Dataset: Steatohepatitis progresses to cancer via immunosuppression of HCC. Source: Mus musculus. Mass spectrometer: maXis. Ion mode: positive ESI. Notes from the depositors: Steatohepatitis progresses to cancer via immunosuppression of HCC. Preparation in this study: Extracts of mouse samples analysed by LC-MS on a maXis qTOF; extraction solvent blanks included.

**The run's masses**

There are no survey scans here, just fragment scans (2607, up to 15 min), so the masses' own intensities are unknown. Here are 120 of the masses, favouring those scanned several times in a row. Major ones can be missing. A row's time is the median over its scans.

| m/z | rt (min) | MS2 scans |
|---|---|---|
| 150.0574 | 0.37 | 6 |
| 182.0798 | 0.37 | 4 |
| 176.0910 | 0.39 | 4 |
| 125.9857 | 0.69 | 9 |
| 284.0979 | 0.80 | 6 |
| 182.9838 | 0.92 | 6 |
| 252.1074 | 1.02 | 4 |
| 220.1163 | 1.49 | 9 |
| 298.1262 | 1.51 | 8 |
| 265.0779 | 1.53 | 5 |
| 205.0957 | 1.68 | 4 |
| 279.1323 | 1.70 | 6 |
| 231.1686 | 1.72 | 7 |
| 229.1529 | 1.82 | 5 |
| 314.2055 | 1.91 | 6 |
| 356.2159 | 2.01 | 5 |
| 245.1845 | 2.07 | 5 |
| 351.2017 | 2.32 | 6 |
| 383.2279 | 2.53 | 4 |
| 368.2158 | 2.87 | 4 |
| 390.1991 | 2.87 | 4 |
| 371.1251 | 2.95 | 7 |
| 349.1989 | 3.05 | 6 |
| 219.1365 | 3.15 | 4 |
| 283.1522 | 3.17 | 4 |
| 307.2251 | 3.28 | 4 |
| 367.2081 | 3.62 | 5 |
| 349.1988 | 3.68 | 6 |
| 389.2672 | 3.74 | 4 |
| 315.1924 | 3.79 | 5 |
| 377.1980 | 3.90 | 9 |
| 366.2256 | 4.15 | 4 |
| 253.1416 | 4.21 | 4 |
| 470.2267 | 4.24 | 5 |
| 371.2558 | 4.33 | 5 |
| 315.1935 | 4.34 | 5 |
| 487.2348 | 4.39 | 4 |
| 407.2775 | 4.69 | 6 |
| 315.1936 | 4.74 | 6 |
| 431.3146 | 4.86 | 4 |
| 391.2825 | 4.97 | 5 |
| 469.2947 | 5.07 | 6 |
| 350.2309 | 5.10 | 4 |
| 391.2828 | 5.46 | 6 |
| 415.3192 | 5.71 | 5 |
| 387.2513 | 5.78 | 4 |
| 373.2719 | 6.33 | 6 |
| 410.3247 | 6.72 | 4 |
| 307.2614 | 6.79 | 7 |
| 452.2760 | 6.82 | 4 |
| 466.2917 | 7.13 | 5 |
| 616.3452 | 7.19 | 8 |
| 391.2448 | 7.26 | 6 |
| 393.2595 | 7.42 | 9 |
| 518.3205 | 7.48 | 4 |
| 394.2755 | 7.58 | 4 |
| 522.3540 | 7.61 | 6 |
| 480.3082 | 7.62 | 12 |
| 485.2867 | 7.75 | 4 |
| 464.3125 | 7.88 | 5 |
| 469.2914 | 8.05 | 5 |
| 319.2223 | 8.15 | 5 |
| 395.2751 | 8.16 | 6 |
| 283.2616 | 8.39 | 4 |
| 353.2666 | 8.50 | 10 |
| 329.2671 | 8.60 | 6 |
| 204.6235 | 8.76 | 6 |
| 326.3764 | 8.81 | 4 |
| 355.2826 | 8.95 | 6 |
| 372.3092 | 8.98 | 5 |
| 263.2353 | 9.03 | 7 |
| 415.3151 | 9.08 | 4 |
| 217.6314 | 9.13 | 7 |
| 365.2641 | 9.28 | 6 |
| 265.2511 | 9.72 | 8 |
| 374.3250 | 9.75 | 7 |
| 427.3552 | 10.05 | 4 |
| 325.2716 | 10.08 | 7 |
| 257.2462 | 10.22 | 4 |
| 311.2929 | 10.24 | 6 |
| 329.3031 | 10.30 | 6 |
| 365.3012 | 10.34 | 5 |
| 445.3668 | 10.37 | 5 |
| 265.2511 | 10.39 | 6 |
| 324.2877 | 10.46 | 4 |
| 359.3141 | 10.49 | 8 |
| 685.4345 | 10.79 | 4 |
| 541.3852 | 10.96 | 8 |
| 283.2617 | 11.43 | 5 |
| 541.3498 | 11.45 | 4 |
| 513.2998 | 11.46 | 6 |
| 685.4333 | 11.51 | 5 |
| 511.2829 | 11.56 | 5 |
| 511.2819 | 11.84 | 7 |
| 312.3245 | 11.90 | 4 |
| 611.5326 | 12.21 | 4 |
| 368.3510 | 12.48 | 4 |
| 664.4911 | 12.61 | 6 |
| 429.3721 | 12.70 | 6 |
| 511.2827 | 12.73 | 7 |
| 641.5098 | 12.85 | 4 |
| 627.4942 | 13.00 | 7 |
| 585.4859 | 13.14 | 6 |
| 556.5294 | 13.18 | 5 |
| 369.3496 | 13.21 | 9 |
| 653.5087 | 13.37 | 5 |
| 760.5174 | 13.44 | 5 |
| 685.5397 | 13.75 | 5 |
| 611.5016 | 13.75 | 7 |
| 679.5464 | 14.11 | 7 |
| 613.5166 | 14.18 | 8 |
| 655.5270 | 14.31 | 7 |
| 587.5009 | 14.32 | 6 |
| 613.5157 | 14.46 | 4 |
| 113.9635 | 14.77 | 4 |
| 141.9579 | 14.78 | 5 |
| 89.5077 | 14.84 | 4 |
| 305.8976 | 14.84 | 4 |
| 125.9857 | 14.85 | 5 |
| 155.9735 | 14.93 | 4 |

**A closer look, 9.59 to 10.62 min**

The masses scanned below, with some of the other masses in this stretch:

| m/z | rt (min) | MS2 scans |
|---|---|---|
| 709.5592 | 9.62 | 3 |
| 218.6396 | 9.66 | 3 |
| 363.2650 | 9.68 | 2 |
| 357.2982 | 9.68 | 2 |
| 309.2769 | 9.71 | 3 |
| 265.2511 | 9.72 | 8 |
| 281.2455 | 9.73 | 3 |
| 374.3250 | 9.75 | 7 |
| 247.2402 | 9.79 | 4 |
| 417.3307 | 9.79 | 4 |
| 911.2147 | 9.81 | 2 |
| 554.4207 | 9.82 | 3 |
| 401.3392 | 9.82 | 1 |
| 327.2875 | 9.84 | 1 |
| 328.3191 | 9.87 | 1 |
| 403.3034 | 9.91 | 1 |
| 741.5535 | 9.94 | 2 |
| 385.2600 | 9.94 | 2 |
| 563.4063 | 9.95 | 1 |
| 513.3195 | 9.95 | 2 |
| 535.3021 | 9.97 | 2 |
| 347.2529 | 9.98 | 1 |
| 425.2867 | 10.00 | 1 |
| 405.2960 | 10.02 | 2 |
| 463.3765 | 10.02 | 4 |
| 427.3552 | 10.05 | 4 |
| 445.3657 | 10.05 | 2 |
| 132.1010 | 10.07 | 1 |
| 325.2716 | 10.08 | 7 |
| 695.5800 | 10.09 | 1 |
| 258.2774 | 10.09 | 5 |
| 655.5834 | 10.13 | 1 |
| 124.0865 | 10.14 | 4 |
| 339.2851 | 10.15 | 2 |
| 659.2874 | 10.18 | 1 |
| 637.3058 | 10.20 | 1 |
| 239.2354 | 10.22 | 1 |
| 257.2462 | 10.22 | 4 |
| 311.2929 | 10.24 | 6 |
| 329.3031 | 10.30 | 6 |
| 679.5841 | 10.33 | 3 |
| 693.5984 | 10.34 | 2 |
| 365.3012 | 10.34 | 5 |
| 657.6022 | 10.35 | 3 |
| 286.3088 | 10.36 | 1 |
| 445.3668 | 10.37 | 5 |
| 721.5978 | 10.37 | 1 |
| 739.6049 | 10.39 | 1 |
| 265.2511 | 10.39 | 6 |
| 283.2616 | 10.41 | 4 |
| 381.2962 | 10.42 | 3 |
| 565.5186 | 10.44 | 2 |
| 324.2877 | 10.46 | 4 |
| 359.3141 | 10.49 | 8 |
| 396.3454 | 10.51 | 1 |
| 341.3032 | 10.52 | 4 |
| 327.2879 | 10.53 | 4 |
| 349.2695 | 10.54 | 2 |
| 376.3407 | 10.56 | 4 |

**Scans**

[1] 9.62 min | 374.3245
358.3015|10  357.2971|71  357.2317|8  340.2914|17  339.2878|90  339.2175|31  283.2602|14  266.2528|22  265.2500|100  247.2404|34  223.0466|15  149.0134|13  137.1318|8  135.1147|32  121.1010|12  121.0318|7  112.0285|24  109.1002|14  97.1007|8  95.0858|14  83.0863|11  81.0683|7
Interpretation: Lipid MG 18:1 (C21H40O4, [M+NH4]+); chains and positions are not fixed.
Peaks: 81.0683: C6H9+ | 83.0863: C6H11+ | 95.0858: C7H11+ | 97.1007: C7H13+ | 109.1002: C8H13+ | 121.1010: C9H13+ | 137.1318: C10H17+ | 247.2404: C18H31+ | 265.2500: C18H33O+ | 283.2602: C18H35O2+ (C3H9NO2 lost) | 339.2878: C21H39O3+ (H2O + NH3 lost) | 357.2971: C21H41O4+ (NH3 lost)

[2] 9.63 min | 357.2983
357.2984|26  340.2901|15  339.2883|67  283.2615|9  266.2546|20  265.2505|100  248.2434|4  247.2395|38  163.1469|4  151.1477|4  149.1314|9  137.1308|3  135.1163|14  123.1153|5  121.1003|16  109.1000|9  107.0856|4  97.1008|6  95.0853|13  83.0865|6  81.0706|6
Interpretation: Comes out with scan 1, and the two masses fit one molecule, C21H40O4, as [M+NH4]+ there and [M+H]+ here. C21H40O4, seen as [M+H]+: MG 18:1.
Peaks: 81.0706: C6H9+ | 83.0865: C6H11+ | 95.0853: C7H11+ | 97.1008: C7H13+ | 107.0856: C8H11+ | 109.1000: C8H13+ | 121.1003: C9H13+ | 123.1153: C9H15+ | 135.1163: C10H15+ | 137.1308: C10H17+ | 149.1314: C11H17+ | 151.1477: C11H19+ | 163.1469: C12H19+ | 247.2395: C18H31+ | 265.2505: C18H33O+ (C3H8O3 lost) | 283.2615: C18H35O2+ (C3H6O2 lost) | 339.2883: C21H39O3+ (H2O lost) | 357.2984: C21H41O4+ (precursor)

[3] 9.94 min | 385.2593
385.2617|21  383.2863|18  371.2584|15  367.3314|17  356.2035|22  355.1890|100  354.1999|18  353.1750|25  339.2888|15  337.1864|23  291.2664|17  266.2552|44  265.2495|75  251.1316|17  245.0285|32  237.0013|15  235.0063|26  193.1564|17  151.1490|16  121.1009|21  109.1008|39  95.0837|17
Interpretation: By mass alone: 151.1490 C11H19+, 121.1009 C9H13+.

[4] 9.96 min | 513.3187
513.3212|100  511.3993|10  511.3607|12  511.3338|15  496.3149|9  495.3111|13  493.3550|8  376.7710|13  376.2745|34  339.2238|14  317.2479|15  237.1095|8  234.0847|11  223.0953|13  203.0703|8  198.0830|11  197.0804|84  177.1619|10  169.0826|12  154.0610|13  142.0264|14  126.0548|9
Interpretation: Ion formula probably C29H46NaO6+. A better scan would help confirm this.
Peaks: 169.0826: C7H14NaO3+ | 197.0804: C10H13O4+ | 203.0703: C12H11O3+ | 317.2479: C21H33O2+ | 495.3111: C29H44NaO5+ (H2O lost) | 513.3212: C29H46NaO6+ (precursor)

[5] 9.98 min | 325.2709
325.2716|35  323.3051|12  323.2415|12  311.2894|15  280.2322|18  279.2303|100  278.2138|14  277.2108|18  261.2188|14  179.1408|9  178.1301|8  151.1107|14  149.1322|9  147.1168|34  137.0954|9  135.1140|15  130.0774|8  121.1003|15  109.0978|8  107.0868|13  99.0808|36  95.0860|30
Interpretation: The ion is C20H37O3+. A better scan would help confirm this.
Peaks: 95.0860: C7H11+ | 99.0808: C6H11O+ | 121.1003: C9H13+ | 137.0954: C9H13O+ | 147.1168: C11H15+ | 149.1322: C11H17+ | 151.1107: C10H15O+ | 179.1408: C12H19O+ | 261.2188: C18H29O+ | 279.2303: C18H31O2+ (C2H6O lost) | 325.2716: C20H37O3+ (precursor)

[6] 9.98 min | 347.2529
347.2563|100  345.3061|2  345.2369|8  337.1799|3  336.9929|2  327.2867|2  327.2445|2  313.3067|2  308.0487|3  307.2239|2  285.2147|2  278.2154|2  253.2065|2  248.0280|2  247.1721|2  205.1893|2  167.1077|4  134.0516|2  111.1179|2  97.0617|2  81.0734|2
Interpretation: Ion formula probably C20H36NaO3+. A better scan would help confirm this.

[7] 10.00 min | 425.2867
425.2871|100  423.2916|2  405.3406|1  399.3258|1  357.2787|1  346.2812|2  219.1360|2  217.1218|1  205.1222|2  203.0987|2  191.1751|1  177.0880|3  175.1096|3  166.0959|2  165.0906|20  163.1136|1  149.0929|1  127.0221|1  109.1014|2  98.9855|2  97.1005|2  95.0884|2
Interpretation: By mass alone: 109.1014 C8H13+, 97.1005 C7H13+.

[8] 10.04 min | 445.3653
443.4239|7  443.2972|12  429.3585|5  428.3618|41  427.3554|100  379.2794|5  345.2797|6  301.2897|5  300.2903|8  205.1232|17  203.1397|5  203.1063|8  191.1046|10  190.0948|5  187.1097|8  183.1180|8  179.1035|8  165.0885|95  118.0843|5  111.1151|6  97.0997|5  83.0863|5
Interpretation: Ion formula probably C29H49O3+.
Peaks: 83.0863: C6H11+ | 97.0997: C7H13+ | 111.1151: C8H15+ | 183.1180: C14H15+ | 187.1097: C13H15O+ | 191.1046: C12H15O2+ | 203.1063: C13H15O2+ | 205.1232: C13H17O2+ | 301.2897: C22H37+ | 345.2797: C23H37O2+ | 427.3554: C29H47O2+ (H2O lost)

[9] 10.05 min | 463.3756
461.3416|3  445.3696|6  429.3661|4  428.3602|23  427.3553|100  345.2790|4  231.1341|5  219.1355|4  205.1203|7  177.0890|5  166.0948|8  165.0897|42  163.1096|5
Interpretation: [M+H]+ of C29H50O4; a weak lead is Cc1c(C)c2c(c(C)c1O)CCC(C)(CCCC(C)CCCC(C)(O)CCCC(C)(C)O)O2 or something close to it. Class: Prenol lipids.
Peaks: 163.1096: C11H15O+ | 165.0897: C10H13O2+ | 177.0890: C11H13O2+ | 205.1203: C13H17O2+ | 427.3553: C29H47O2+ (2 H2O lost) | 445.3696: C29H49O3+ (H2O lost)
Possible structures for C29H50O4 [M+H]+ (probability): Cc1c(C)c2c(c(C)c1O)CCC(C)(CCCC(C)CCCC(C)(O)CCCC(C)(C)O)O2 37% | CC1=C(C)C(=O)C(CCC(C)(O)CCCC(C)CCCC(C)CCCC(C)(C)O)=C(C)C1=O 10% | Cc1c(C)c2c(c(C)c1O)CCC(C)(CCCC(C)CC(O)CC(C)CCCC(C)(C)O)O2 9% | Cc1c(C)c2c(c(C)c1O)CC(O)C(C)(CCCC(C)CCCC(C)CCCC(C)CO)O2 (in silico) 4% | none of these 40%

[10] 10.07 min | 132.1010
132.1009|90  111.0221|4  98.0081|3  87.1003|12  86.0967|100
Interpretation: [M+H]+ of C6H13NO2; a weak lead is Leucine, CC(C)CC(N)C(=O)O or something close to it. Class: Carboxylic acids and derivatives.
Peaks: 86.0967: C5H12N+ (CH2O2 lost) | 132.1009: C6H14NO2+ (precursor)

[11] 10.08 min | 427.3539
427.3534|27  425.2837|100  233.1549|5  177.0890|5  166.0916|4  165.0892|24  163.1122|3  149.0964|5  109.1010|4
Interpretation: Comes out with scan 9, and together they fit one molecule, C29H50O4, as [M+H]+ there and [M+H-2H2O]+ here. The ion is then C29H47O2+.

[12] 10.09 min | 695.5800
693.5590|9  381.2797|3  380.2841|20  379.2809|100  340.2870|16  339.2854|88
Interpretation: Ion formula probably C42H79O7+. This ion alone may not settle the call.
Peaks: 339.2854: C21H39O3+ | 379.2809: C23H39O4+

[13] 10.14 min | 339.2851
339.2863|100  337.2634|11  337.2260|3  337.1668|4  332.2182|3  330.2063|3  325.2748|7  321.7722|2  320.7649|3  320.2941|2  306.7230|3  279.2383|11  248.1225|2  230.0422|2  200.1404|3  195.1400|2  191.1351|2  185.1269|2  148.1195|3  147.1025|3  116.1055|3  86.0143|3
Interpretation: Ion formula probably C21H39O3+. A better scan would help confirm this.

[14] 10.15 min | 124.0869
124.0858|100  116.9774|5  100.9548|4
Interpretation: The ion is C6H10N3+.

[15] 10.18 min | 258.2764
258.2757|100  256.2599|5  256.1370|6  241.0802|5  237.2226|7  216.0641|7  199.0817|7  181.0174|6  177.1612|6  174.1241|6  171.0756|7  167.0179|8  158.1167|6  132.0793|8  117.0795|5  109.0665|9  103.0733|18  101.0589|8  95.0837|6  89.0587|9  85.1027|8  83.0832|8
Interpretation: Ion formula probably C16H36NO+. A better scan would help confirm this.

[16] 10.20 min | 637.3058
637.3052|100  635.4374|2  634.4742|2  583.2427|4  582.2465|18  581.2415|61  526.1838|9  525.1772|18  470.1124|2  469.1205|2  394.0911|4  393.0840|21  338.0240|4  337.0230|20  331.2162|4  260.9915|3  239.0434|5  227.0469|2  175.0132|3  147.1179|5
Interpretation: Ion formula probably C33H51O8P2+.
Peaks: 147.1179: C11H15+ | 175.0132: C6H8O4P+ | 239.0434: C4H17O7P2+ | 393.0840: C15H23O8P2+ | 525.1772: C25H35O8P2+ | 581.2415: C29H43O8P2+ (C4H8 lost) | 637.3052: C33H51O8P2+ (precursor)
Possible structures for C33H50O8P2 [M+H]+ (probability): CC(C)(C)c1ccc(OP2(=O)OCC3(CO2)COP(=O)(Oc2ccc(C(C)(C)C)cc2C(C)(C)C)OC3)c(C(C)(C)C)c1 47% | none of these 53%

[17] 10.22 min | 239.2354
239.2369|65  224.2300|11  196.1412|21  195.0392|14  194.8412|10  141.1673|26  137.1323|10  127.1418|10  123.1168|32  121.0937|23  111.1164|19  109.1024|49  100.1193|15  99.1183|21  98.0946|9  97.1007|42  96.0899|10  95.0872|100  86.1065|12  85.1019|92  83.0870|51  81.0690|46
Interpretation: The ion is C16H31O+. A better scan would help confirm this.

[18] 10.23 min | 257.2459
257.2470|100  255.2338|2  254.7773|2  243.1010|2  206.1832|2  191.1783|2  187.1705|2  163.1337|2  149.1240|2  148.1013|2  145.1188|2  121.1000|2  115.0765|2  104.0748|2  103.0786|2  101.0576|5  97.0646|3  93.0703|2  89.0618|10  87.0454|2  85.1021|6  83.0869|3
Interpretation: Ion C16H33O2+, likely [M+H]+ of C16H32O2; structure open.

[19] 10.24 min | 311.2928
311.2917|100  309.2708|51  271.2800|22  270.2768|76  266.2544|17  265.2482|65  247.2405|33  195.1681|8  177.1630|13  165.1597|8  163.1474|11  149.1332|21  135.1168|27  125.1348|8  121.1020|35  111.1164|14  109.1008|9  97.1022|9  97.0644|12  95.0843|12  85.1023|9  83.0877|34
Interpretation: The ion is C20H39O2+.

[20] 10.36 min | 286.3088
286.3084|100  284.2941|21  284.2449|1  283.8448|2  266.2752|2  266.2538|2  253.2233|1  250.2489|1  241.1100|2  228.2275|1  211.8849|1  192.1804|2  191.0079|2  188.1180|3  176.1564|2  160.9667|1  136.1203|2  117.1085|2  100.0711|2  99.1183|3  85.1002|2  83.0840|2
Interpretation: Ion formula probably C18H40NO+.

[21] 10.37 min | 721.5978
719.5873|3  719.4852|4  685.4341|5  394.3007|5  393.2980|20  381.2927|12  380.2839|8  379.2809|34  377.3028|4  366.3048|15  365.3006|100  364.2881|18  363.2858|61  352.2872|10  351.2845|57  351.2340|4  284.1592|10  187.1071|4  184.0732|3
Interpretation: Ion formula probably C42H82NaO7+. This ion alone may not settle the call.
Peaks: 351.2845: C20H40NaO3+ | 381.2927: C21H42NaO4+

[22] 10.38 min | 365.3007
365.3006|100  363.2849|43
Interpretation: The ion is C21H42NaO3+. This ion alone may not settle the call.

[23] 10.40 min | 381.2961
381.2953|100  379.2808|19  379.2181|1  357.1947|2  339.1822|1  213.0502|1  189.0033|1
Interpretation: The ion is C21H42NaO4+. This ion alone may not settle the call.

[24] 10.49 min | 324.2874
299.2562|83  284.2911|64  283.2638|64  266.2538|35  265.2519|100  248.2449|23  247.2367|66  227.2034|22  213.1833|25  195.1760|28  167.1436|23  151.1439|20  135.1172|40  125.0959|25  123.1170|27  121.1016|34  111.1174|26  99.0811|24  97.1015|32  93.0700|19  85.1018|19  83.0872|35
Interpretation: The ion is C20H38NO2+. A better scan would help confirm this.
Peaks: 85.1018: C6H13+ | 93.0700: C7H9+ | 97.1015: C7H13+ | 99.0811: C6H11O+ | 111.1174: C8H15+ | 121.1016: C9H13+ | 123.1170: C9H15+ | 125.0959: C8H13O+ | 135.1172: C10H15+ | 167.1436: C11H19O+ | 213.1833: C13H25O2+ | 265.2519: C18H33O+ (C2H5NO lost) | 283.2638: C18H35O2+ (C2H3N lost)

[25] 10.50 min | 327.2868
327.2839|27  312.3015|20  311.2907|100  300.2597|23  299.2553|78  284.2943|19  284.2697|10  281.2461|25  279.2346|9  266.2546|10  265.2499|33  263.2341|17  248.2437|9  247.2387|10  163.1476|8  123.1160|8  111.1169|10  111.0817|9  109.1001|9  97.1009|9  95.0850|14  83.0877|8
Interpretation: The ion is C20H39O3+.

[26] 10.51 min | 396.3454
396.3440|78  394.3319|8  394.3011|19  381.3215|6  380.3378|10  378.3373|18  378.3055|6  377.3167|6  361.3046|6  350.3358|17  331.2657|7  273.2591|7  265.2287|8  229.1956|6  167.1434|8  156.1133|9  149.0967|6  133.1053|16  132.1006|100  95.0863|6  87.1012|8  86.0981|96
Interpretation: The ion is C24H46NO3+. A better scan would help confirm this.

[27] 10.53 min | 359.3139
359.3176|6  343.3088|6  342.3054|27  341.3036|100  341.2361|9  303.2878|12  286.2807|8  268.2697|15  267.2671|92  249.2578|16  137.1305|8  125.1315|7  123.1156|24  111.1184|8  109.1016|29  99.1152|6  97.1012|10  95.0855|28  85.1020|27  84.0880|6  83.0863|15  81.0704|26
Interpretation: Level 3: C21H42O4 | [M+H]+ | MG 18:0 or isomer. The spectrum gives chain length, not branching or attachment site. (monoacylglycerol).
Peaks: 81.0704: C6H9+ | 83.0863: C6H11+ | 85.1020: C6H13+ | 95.0855: C7H11+ | 97.1012: C7H13+ | 99.1152: C7H15+ | 109.1016: C8H13+ | 123.1156: C9H15+ | 125.1315: C9H17+ | 137.1305: C10H17+ | 249.2578: C18H33+ | 267.2671: C18H35O+ (C3H8O3 lost) | 341.3036: C21H41O3+ (H2O lost) | 359.3176: C21H43O4+ (precursor)

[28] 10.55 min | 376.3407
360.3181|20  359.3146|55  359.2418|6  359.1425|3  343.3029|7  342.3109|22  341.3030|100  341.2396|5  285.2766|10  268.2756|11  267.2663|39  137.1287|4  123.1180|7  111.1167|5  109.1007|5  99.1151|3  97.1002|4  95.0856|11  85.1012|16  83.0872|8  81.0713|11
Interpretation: Elutes with scan 27, and together they fit one molecule, C21H42O4, as [M+H]+ there and [M+NH4]+ here. Probably MG 18:0, C21H42O4, as [M+NH4]+.
Peaks: 81.0713: C6H9+ | 85.1012: C6H13+ | 95.0856: C7H11+ | 109.1007: C8H13+ | 111.1167: C8H15+ | 123.1180: C9H15+ | 267.2663: C18H35O+ | 285.2766: C18H37O2+ (C3H9NO2 lost) | 341.3030: C21H41O3+ (H2O + NH3 lost) | 359.3146: C21H43O4+ (NH3 lost)

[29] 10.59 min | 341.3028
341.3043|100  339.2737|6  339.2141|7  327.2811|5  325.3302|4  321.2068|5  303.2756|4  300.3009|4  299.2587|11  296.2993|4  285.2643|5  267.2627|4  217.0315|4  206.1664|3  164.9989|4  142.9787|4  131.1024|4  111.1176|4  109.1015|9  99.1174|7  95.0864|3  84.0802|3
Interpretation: Comes out with scan 27, and together they fit one molecule, C21H42O4, as [M+H]+ there and [M+H-H2O]+ here. Without that clue: Losses from the precursor: C3H6 to 299.2587. By mass alone: 111.1176 C8H15+, 109.1015 C8H13+, 99.1174 C7H15+, 95.0864 C7H11+, 84.0802 C5H10N+.

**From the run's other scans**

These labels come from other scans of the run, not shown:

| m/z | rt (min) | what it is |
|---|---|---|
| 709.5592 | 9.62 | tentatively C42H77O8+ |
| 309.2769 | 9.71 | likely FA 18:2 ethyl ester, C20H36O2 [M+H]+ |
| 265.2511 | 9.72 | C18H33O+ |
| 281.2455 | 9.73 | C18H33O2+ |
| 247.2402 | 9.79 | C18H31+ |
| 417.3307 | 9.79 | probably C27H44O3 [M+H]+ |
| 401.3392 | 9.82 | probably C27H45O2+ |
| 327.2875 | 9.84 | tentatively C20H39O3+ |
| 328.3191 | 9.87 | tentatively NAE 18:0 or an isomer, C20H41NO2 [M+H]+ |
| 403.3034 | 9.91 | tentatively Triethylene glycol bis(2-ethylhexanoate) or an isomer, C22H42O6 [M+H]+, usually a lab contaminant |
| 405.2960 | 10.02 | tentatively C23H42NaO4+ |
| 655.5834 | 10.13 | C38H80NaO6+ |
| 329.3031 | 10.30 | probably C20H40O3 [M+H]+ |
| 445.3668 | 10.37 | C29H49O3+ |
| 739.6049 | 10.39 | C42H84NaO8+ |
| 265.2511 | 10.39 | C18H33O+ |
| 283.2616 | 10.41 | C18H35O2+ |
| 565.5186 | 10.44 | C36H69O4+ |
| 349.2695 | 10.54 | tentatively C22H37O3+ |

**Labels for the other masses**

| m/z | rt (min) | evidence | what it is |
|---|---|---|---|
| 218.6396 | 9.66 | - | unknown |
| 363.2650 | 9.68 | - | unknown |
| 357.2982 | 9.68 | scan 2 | putatively MG 18:1, C21H40O4 [M+H]+ |
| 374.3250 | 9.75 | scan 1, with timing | probably [M+NH4]+ of the molecule that gives 357.2982 (putatively MG 18:1) |
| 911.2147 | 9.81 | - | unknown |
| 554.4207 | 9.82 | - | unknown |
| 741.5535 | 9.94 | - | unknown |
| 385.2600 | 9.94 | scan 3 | unknown |
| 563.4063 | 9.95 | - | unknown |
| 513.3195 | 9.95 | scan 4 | tentatively C29H46NaO6+ |
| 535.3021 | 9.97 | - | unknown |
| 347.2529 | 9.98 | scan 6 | tentatively C20H36NaO3+ |
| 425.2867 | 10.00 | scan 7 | unknown |
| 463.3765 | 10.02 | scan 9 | tentatively Cc1c(C)c2c(c(C)c1O)CCC(C)(CCCC(C)CCCC(C)(O)CCCC(C)(C)O)O2 or an isomer, C29H50O4 [M+H]+ |
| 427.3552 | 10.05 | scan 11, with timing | probably [M+H-2H2O]+ of the molecule that gives 463.3765 (C29H50O4) |
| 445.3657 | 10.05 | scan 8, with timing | probably [M+H-H2O]+ of the molecule that gives 463.3765 (C29H50O4) |
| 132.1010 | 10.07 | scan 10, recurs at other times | tentatively Leucine or an isomer, C6H13NO2 [M+H]+ (perhaps background, or a peak's tail) |
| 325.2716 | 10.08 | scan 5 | probably C20H37O3+ |
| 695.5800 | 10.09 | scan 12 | tentatively C42H79O7+ |
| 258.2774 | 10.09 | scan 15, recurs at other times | tentatively C16H36NO+ (perhaps background, or a peak's tail) |
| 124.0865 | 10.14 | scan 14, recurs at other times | probably C6H10N3+ (perhaps background, or a peak's tail) |
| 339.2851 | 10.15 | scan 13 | tentatively C21H39O3+ |
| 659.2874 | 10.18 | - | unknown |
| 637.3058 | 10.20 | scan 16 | tentatively C33H51O8P2+ |
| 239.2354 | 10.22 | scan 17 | probably C16H31O+ |
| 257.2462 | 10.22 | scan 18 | probably C16H32O2 [M+H]+ |
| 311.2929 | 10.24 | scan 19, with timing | probably [M+H-H2O]+ of the molecule that gives 329.3031 (C20H40O3) |
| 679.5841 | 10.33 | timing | probably [2M+Na]+ of the molecule that gives 329.3031 (C20H40O3) |
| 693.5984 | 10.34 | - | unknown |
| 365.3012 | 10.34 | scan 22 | probably C21H42NaO3+ |
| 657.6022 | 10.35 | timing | probably [2M+H]+ of the molecule that gives 329.3031 (C20H40O3) |
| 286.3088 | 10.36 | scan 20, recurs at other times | tentatively C18H40NO+ (perhaps background, or a peak's tail) |
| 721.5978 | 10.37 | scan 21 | tentatively C42H82NaO7+ |
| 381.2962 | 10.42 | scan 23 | probably C21H42NaO4+ |
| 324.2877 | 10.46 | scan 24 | probably C20H38NO2+ |
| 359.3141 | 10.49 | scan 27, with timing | probably [M+H]+ of the molecule that gives 376.3407 (likely MG 18:0) |
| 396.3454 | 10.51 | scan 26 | probably C24H46NO3+ |
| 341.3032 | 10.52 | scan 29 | unknown |
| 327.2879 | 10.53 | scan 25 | probably C20H39O3+ |
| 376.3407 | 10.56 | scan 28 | likely MG 18:0, C21H42O4 [M+NH4]+ |

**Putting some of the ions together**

- At 9.68 min, 2 masses probably come from one molecule, putatively MG 18:1 (C21H40O4): 357.2982 [M+H]+ and 374.3250 [M+NH4]+.
- At 10.02 min, 3 masses probably come from one molecule, tentatively Cc1c(C)c2c(c(C)c1O)CCC(C)(CCCC(C)CCCC(C)(O)CCCC(C)(C)O)O2 or an isomer (C29H50O4): 463.3765 [M+H]+, 445.3657 [M+H-H2O]+ and 427.3552 [M+H-2H2O]+.
- At 10.30 min, 4 masses probably come from one molecule, C20H40O3: 329.3031 [M+H]+, 311.2929 [M+H-H2O]+, 657.6022 [2M+H]+ and 679.5841 [2M+Na]+.
- At 10.56 min, 2 masses probably come from one molecule, likely MG 18:0 (C21H42O4): 376.3407 [M+NH4]+ and 359.3141 [M+H]+.